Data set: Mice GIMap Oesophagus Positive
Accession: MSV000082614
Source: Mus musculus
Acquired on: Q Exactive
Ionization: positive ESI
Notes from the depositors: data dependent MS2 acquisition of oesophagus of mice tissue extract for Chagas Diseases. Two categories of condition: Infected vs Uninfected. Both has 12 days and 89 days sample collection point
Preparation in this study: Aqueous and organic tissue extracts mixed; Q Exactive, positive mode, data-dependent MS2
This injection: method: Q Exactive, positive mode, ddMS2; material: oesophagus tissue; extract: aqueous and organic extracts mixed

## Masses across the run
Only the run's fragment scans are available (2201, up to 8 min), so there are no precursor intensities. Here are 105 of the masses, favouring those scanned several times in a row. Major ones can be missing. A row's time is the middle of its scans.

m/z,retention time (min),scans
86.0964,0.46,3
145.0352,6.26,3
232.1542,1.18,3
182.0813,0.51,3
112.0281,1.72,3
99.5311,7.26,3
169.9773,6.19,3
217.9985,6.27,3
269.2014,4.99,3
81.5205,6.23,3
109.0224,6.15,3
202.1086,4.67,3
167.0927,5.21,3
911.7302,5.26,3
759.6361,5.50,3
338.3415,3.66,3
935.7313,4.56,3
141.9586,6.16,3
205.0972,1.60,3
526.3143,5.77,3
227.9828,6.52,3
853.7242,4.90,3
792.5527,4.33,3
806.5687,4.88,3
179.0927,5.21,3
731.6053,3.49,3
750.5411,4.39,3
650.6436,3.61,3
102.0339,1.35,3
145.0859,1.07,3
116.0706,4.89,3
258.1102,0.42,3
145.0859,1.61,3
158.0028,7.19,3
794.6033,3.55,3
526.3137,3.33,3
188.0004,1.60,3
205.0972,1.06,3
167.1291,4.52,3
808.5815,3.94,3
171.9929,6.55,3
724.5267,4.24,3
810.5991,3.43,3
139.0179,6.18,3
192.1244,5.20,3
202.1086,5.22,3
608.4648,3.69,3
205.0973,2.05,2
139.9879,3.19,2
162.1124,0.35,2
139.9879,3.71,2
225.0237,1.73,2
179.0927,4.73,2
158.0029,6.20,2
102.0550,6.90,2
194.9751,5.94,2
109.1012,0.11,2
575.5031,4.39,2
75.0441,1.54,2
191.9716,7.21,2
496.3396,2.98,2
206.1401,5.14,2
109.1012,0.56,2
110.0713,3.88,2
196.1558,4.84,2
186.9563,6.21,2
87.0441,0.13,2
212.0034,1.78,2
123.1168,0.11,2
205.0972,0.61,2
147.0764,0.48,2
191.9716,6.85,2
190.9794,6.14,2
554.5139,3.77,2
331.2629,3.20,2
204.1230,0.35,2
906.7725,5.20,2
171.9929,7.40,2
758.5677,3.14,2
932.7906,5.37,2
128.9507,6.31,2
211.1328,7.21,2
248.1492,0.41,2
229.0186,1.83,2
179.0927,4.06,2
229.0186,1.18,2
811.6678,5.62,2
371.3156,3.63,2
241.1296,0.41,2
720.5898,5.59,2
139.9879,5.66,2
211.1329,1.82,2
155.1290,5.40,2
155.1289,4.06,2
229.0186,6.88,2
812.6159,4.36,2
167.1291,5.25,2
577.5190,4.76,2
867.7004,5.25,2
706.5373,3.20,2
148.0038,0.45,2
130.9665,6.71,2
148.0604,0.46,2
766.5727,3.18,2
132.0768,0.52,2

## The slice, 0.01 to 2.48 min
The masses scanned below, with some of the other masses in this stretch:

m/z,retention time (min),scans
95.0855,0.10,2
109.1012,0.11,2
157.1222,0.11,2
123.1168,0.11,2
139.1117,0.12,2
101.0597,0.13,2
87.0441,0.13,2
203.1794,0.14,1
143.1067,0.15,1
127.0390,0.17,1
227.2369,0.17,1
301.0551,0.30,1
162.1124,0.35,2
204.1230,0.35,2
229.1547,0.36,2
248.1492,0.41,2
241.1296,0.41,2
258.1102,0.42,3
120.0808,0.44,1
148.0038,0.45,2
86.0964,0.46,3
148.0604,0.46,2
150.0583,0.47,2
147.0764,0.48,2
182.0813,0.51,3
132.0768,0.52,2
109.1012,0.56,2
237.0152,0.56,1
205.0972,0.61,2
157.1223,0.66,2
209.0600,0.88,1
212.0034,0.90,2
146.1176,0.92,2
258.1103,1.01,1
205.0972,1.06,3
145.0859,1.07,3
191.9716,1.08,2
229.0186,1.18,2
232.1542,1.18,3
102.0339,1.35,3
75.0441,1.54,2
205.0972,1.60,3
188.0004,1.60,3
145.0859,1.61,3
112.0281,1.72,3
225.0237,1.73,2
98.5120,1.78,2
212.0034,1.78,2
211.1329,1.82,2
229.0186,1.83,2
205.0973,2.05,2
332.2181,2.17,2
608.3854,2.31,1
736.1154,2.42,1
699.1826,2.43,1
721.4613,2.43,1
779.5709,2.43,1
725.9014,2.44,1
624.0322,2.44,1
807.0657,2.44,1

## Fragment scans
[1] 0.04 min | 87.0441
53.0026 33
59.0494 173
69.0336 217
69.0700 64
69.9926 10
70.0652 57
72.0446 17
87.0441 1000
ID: Level 4: C4H6O2 | [M+H]+.
Peak formulas, by exact mass: 53.0026: C3HO+; 59.0494: C3H7O+ (loss of CO); 69.0336: C4H5O+ (loss of H2O); 87.0441: precursor

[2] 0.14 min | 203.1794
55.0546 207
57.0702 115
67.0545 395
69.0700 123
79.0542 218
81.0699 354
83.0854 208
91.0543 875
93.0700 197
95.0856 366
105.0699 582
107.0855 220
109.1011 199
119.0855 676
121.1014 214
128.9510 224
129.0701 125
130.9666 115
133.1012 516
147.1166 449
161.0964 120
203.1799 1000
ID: Composition C15H23+; not identified further.
Peak formulas, by exact mass: 55.0546: C4H7+ (loss of C11H16); 57.0702: C4H9+ (loss of C11H14); 67.0545: C5H7+ (loss of C10H16); 69.0700: C5H9+ (loss of C10H14); 79.0542: C6H7+ (loss of C9H16); 81.0699: C6H9+ (loss of C9H14); 83.0854: C6H11+ (loss of C9H12); 91.0543: C7H7+ (loss of C8H16); 93.0700: C7H9+ (loss of C8H14); 95.0856: C7H11+ (loss of C8H12); 105.0699: C8H9+ (loss of C7H14); 107.0855: C8H11+ (loss of C7H12); 109.1011: C8H13+ (loss of C7H10); 119.0855: C9H11+ (loss of C6H12); 121.1014: C9H13+ (loss of C6H10); 133.1012: C10H13+ (loss of C5H10); 147.1166: C11H15+ (loss of C4H8); 203.1799: precursor

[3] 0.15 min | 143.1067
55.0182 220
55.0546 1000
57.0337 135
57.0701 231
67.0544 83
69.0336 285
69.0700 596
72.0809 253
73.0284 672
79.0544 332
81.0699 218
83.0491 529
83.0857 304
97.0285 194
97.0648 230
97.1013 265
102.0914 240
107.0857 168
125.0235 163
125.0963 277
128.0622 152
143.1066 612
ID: Composition C8H15O2+; not identified further. Likely class: Lactones.
Peak formulas, by exact mass: 55.0182: C3H3O+ (loss of C5H12O); 55.0546: C4H7+ (loss of C4H8O2); 57.0337: C3H5O+ (loss of C5H10O); 57.0701: C4H9+ (loss of C4H6O2); 67.0544: C5H7+ (loss of C3H8O2); 69.0336: C4H5O+ (loss of C4H10O); 69.0700: C5H9+ (loss of C3H6O2); 73.0284: C3H5O2+ (loss of C5H10); 79.0544: C6H7+; 81.0699: C6H9+ (loss of C2H6O2); 83.0491: C5H7O+ (loss of C3H8O); 83.0857: C6H11+ (loss of C2H4O2); 97.0648: C6H9O+ (loss of C2H6O); 97.1013: C7H13+ (loss of CH2O2); 107.0857: C8H11+ (loss of 2 H2O); 125.0963: C8H13O+ (loss of H2O); 143.1066: precursor

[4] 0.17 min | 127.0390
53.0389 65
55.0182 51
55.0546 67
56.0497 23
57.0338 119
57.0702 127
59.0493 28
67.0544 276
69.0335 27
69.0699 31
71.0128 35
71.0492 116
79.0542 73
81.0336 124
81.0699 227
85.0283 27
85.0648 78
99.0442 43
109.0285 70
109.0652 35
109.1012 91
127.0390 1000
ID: Composition C6H7O3+; not identified further.
Peak formulas, by exact mass: 53.0389: C4H5+ (loss of C2H2O3); 55.0182: C3H3O+ (loss of C3H4O2); 55.0546: C4H7+ (loss of C2O3); 57.0338: C3H5O+ (loss of C3H2O2); 69.0335: C4H5O+ (loss of C2H2O2); 71.0128: C3H3O2+ (loss of C3H4O); 71.0492: C4H7O+ (loss of C2O2); 81.0336: C5H5O+ (loss of CH2O2); 85.0283: C4H5O2+ (loss of C2H2O); 99.0442: C5H7O2+ (loss of CO); 109.0285: C6H5O2+ (loss of H2O); 127.0390: precursor

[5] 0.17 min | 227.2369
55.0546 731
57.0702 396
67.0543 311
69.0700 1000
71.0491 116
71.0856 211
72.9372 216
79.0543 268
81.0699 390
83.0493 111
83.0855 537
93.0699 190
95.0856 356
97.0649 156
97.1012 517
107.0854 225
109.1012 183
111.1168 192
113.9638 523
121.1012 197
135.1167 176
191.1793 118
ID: Ion C15H31O+, likely [M+H]+ of C15H30O; structure open. Likely class: Fatty Acyls.
Peak formulas, by exact mass: 55.0546: C4H7+ (loss of C11H24O); 57.0702: C4H9+ (loss of C11H22O); 67.0543: C5H7+; 69.0700: C5H9+ (loss of C10H22O); 71.0491: C4H7O+ (loss of C11H24); 71.0856: C5H11+ (loss of C10H20O); 81.0699: C6H9+; 83.0855: C6H11+ (loss of C9H20O); 95.0856: C7H11+; 97.1012: C7H13+ (loss of C8H18O); 109.1012: C8H13+; 111.1168: C8H15+ (loss of C7H16O)

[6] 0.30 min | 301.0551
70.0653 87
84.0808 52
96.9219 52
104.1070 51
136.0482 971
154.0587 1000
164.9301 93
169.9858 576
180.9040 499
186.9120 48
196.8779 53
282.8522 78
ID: Low-mass fragments fit 84.0808 C5H10N+, 70.0653 C4H8N+.

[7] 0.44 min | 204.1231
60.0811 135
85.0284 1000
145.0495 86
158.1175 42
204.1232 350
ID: C9H17NO4, seen as [M+H]+. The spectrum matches Acetylcarnitine, O=C(C)OC(CC(=O)[O-])C[N+](C)(C)C (MSI level 2). (Lipids and lipid-like molecules / Fatty Acyls).
Peak formulas, by exact mass: 60.0811: C3H10N+ protonated trimethylamine; 85.0284: C4H5O2+ acylcarnitine marker; 145.0495: C6H9O4+ (loss of C3H9N); 204.1232: precursor

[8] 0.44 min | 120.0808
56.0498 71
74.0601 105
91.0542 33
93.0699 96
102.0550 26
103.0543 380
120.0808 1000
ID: Composition C8H10N+; not identified further.
Peak formulas, by exact mass: 56.0498: C3H6N+ (loss of C5H4); 91.0542: C7H7+ (loss of CH3N); 93.0699: C7H9+ (loss of HCN); 103.0543: C8H7+ (loss of NH3); 120.0808: precursor

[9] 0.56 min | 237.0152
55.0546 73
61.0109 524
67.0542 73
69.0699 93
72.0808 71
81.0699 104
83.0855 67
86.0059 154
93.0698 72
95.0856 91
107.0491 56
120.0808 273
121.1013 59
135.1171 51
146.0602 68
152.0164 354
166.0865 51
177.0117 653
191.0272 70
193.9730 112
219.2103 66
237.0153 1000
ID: Ion C10H9N2OS2+, likely [M+H]+ of C10H8N2OS2; structure open. Likely class: Benzothiazoles.
Peak formulas, by exact mass: 61.0109: C2H5S+ (loss of C8H4N2OS); 86.0059: C3H4NS+ (loss of C7H5NOS); 107.0491: C7H7O+ (loss of C3H2N2S2); 146.0602: C9H8NO+ (loss of CHNS2); 152.0164: C7H6NOS+ (loss of C3H3NS); 177.0117: C8H5N2OS+ (loss of C2H4S); 191.0272: C9H7N2OS+ (loss of CH2S); 237.0153: precursor
Ranked candidates for C10H8N2OS2 [M+H]+: 0.33 2-(4,5-dihydro-1,3-thiazol-2-yl)-1,3-benzothiazol-6-ol, Oc1ccc2nc(C3=NCCS3)sc2c1; 0.07 2-(4,5-dihydro-1,3-thiazol-2-yl)-1,2-benzothiazol-3-one, O=c1c2ccccc2sn1C1=NCCS1; 0.03 2-(4,5-dihydro-1,3-thiazol-2-yl)-1,3-benzothiazol-4-ol, Oc1cccc2sc(C3=NCCS3)nc12; 0.57 none of these

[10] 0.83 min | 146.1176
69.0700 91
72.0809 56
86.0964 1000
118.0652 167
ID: Composition C7H16NO2+; not identified further. Likely class: Carboxylic acids and derivatives.
Peak formulas, by exact mass: 69.0700: C5H9+ (loss of C2H7NO2); 72.0809: C4H10N+ (loss of C3H6O2); 86.0964: C5H12N+ (loss of C2H4O2)

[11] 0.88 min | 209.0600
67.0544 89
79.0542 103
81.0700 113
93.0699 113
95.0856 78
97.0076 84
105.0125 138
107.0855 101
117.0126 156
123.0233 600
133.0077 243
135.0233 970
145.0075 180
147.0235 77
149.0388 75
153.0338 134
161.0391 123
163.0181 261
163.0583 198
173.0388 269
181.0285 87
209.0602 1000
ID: Formula only (level 4): ion C14H9O2+; adduct uncertain.

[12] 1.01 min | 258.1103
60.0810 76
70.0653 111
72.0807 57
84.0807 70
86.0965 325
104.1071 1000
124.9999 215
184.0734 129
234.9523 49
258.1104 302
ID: Glycero-3-phosphocholine, C8H21NO6P, [M]+, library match (level 2). SMILES C[N+](C)(C)CCOP(=O)(O)OCC(O)CO. Belongs to Lipids and lipid-like molecules > Glycerophospholipids.
Peak formulas, by exact mass: 60.0810: C3H10N+ (loss of C5H11O6P); 86.0965: C5H12N+ (loss of C3H9O6P); 104.1071: C5H14NO+ (loss of C3H7O5P); 124.9999: C2H6O4P+ (loss of C6H15NO2); 184.0734: C5H15NO4P+ (loss of C3H6O2); 258.1104: precursor

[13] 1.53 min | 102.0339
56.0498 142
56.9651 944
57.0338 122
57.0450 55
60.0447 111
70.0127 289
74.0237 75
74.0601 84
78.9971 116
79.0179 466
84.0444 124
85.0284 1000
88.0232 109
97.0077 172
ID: Not annotated.

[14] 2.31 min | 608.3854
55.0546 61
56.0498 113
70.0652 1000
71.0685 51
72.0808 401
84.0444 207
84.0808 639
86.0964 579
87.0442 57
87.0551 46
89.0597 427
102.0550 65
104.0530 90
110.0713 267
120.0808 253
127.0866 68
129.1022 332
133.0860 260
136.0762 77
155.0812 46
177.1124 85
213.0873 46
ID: Tentative composition C26H58NO14+.
Peak formulas, by exact mass: 55.0546: C4H7+; 87.0442: C4H7O2+; 89.0597: C4H9O2+; 133.0860: C6H13O3+; 177.1124: C8H17O4+

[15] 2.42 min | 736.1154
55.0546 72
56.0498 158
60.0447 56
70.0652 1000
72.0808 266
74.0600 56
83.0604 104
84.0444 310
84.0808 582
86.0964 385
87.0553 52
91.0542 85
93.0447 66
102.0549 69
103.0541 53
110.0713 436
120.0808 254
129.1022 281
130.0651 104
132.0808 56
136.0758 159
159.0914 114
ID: Low-mass fragments fit 159.0914 C10H11N2+, 136.0758 C8H10NO+, 132.0808 C9H10N+, 130.0651 C9H8N+, 129.1022 C6H13N2O+, 120.0808 C8H10N+, 110.0713 C5H8N3+, 103.0541 C8H7+, 102.0549 C4H8NO2+, 93.0447 C5H5N2+, 91.0542 C7H7+, 87.0553 C3H7N2O+, 86.0964 C5H12N+, 84.0808 C5H10N+, 84.0444 C4H6NO+, 83.0604 C4H7N2+, 74.0600 C3H8NO+, 72.0808 C4H10N+, 70.0652 C4H8N+, 60.0447 C2H6NO+, 56.0498 C3H6N+, 55.0546 C4H7+. Possible markers: 136.0758 (tyrosine immonium), 120.0808 (phenylalanine immonium), 110.0713 (histidine immonium). Formula candidates: C22H30N3O25+, score 0.11.

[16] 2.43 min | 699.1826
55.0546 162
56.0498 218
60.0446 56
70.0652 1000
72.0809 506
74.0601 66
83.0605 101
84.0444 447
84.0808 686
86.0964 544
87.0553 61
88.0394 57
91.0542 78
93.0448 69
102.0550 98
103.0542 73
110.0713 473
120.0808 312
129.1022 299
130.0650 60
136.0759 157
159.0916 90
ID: Low-mass fragments fit 159.0916 C10H11N2+, 136.0759 C8H10NO+, 130.0650 C9H8N+, 129.1022 C6H13N2O+, 120.0808 C8H10N+, 110.0713 C5H8N3+, 103.0542 C8H7+, 102.0550 C4H8NO2+, 93.0448 C5H5N2+, 91.0542 C7H7+, 88.0394 C3H6NO2+, 87.0553 C3H7N2O+, 86.0964 C5H12N+, 84.0808 C5H10N+, 84.0444 C4H6NO+, 83.0605 C4H7N2+, 74.0601 C3H8NO+, 72.0809 C4H10N+, 70.0652 C4H8N+, 60.0446 C2H6NO+, 56.0498 C3H6N+, 55.0546 C4H7+. Possible markers: 136.0759 (tyrosine immonium), 120.0808 (phenylalanine immonium), 110.0713 (histidine immonium). Formula candidates: C36H31N2O13+, score 0.11.

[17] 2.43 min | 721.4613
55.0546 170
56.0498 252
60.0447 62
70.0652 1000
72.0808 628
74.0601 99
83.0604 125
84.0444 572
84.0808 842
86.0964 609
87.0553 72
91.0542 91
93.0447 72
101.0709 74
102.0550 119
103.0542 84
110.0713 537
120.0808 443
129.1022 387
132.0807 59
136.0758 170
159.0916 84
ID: Low-mass fragments fit 159.0916 C10H11N2+, 136.0758 C8H10NO+, 132.0807 C9H10N+, 129.1022 C6H13N2O+, 120.0808 C8H10N+, 110.0713 C5H8N3+, 103.0542 C8H7+, 102.0550 C4H8NO2+, 101.0709 C4H9N2O+, 93.0447 C5H5N2+, 91.0542 C7H7+, 87.0553 C3H7N2O+, 86.0964 C5H12N+, 84.0808 C5H10N+, 84.0444 C4H6NO+, 83.0604 C4H7N2+, 74.0601 C3H8NO+, 72.0808 C4H10N+, 70.0652 C4H8N+, 60.0447 C2H6NO+, 56.0498 C3H6N+, 55.0546 C4H7+. Possible markers: 136.0758 (tyrosine immonium), 120.0808 (phenylalanine immonium), 110.0713 (histidine immonium).

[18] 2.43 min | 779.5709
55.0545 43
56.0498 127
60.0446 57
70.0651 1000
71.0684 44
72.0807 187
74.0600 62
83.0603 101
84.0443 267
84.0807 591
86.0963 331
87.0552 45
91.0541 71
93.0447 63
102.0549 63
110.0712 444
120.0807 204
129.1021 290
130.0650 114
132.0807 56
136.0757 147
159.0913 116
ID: Low-mass fragments fit 159.0913 C10H11N2+, 136.0757 C8H10NO+, 132.0807 C9H10N+, 130.0650 C9H8N+, 129.1021 C6H13N2O+, 120.0807 C8H10N+, 110.0712 C5H8N3+, 102.0549 C4H8NO2+, 93.0447 C5H5N2+, 91.0541 C7H7+, 86.0963 C5H12N+, 84.0807 C5H10N+, 84.0443 C4H6NO+, 83.0603 C4H7N2+, 74.0600 C3H8NO+, 72.0807 C4H10N+, 70.0651 C4H8N+, 60.0446 C2H6NO+, 56.0498 C3H6N+. Possible markers: 120.0807 (phenylalanine immonium), 110.0712 (histidine immonium), 86.0963 (leucine or isoleucine immonium).

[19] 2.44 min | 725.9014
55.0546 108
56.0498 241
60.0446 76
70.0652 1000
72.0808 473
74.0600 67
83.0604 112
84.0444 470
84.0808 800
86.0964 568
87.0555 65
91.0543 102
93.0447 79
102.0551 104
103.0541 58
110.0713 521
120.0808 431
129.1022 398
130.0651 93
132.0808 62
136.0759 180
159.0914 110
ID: Low-mass fragments fit 159.0914 C10H11N2+, 136.0759 C8H10NO+, 132.0808 C9H10N+, 130.0651 C9H8N+, 129.1022 C6H13N2O+, 120.0808 C8H10N+, 110.0713 C5H8N3+, 103.0541 C8H7+, 102.0551 C4H8NO2+, 93.0447 C5H5N2+, 91.0543 C7H7+, 87.0555 C3H7N2O+, 86.0964 C5H12N+, 84.0808 C5H10N+, 84.0444 C4H6NO+, 83.0604 C4H7N2+, 74.0600 C3H8NO+, 72.0808 C4H10N+, 70.0652 C4H8N+, 60.0446 C2H6NO+, 56.0498 C3H6N+, 55.0546 C4H7+. Possible markers: 136.0759 (tyrosine immonium), 120.0808 (phenylalanine immonium), 110.0713 (histidine immonium).

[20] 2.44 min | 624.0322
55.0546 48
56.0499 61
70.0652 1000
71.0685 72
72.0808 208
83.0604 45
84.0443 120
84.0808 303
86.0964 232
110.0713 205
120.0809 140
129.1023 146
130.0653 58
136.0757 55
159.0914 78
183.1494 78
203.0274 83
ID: Low-mass fragments fit 159.0914 C10H11N2+, 136.0757 C8H10NO+, 130.0653 C9H8N+, 129.1023 C6H13N2O+, 120.0809 C8H10N+, 110.0713 C5H8N3+, 86.0964 C5H12N+, 84.0808 C5H10N+, 84.0443 C4H6NO+, 72.0808 C4H10N+, 70.0652 C4H8N+, 56.0499 C3H6N+. Possible markers: 110.0713 (histidine immonium), 84.0808 (lysine or pipecolate immonium), 70.0652 (proline immonium).

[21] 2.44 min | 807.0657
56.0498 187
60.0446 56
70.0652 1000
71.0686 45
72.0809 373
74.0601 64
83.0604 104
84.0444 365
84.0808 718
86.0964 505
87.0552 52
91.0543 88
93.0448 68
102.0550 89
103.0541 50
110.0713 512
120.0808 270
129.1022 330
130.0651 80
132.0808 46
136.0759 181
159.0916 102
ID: Low-mass fragments fit 159.0916 C10H11N2+, 136.0759 C8H10NO+, 130.0651 C9H8N+, 129.1022 C6H13N2O+, 120.0808 C8H10N+, 110.0713 C5H8N3+, 103.0541 C8H7+, 102.0550 C4H8NO2+, 93.0448 C5H5N2+, 91.0543 C7H7+, 87.0552 C3H7N2O+, 86.0964 C5H12N+, 84.0808 C5H10N+, 84.0444 C4H6NO+, 83.0604 C4H7N2+, 74.0601 C3H8NO+, 72.0809 C4H10N+, 70.0652 C4H8N+, 60.0446 C2H6NO+, 56.0498 C3H6N+. Possible markers: 136.0759 (tyrosine immonium), 120.0808 (phenylalanine immonium), 110.0713 (histidine immonium).

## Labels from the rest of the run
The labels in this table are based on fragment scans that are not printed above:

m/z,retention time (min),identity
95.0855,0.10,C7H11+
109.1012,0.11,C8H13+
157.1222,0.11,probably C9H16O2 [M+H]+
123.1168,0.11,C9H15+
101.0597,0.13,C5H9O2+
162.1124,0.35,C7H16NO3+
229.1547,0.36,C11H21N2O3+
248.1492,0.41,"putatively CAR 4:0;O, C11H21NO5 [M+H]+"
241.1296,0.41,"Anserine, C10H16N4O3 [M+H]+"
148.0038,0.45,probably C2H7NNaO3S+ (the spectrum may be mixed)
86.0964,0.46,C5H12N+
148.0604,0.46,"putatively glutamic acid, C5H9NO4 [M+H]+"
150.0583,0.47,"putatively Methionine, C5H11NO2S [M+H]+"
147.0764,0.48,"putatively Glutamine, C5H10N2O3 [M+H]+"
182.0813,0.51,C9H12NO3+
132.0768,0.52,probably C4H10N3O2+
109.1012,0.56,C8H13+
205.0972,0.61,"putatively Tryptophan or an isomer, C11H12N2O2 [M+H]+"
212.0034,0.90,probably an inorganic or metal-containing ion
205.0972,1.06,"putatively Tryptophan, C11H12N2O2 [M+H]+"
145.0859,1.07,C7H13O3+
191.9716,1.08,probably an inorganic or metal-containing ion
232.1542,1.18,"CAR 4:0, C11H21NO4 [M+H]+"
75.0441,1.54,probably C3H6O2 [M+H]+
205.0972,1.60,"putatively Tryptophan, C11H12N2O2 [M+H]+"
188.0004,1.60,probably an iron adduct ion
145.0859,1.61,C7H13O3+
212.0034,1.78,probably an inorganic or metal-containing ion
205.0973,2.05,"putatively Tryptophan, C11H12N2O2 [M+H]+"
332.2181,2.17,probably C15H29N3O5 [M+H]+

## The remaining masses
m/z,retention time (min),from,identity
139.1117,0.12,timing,probably [M+H-H2O]+ of the molecule that gives 157.1222 (C9H16O2)
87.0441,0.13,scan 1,probably C4H6O2 [M+H]+
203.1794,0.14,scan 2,C15H23+
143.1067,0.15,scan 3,C8H15O2+
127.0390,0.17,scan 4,C6H7O3+
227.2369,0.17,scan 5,probably C15H30O [M+H]+
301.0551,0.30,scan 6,unknown
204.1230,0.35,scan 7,"putatively Acetylcarnitine, C9H17NO4 [M+H]+"
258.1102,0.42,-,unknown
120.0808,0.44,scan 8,C8H10N+
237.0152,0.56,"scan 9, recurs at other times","probably C10H8N2OS2 [M+H]+ (perhaps background, or a peak's tail)"
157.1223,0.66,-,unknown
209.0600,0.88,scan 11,C14H9O2+
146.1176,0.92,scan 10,C7H16NO2+
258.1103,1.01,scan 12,"putatively Glycero-3-phosphocholine, C8H21NO6P [M]+"
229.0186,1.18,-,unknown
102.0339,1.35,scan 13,unknown
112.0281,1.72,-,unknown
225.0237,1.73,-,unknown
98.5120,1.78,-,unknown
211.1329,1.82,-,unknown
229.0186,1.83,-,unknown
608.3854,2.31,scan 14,tentatively C26H58NO14+
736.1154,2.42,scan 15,unknown
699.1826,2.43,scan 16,unknown
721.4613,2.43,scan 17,unknown
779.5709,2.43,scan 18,unknown
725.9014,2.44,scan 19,unknown
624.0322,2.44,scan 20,unknown
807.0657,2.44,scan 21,unknown

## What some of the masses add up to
- At 0.11 min, 2 masses probably come from one molecule, C9H16O2: 157.1222 [M+H]+ and 139.1117 [M+H-H2O]+.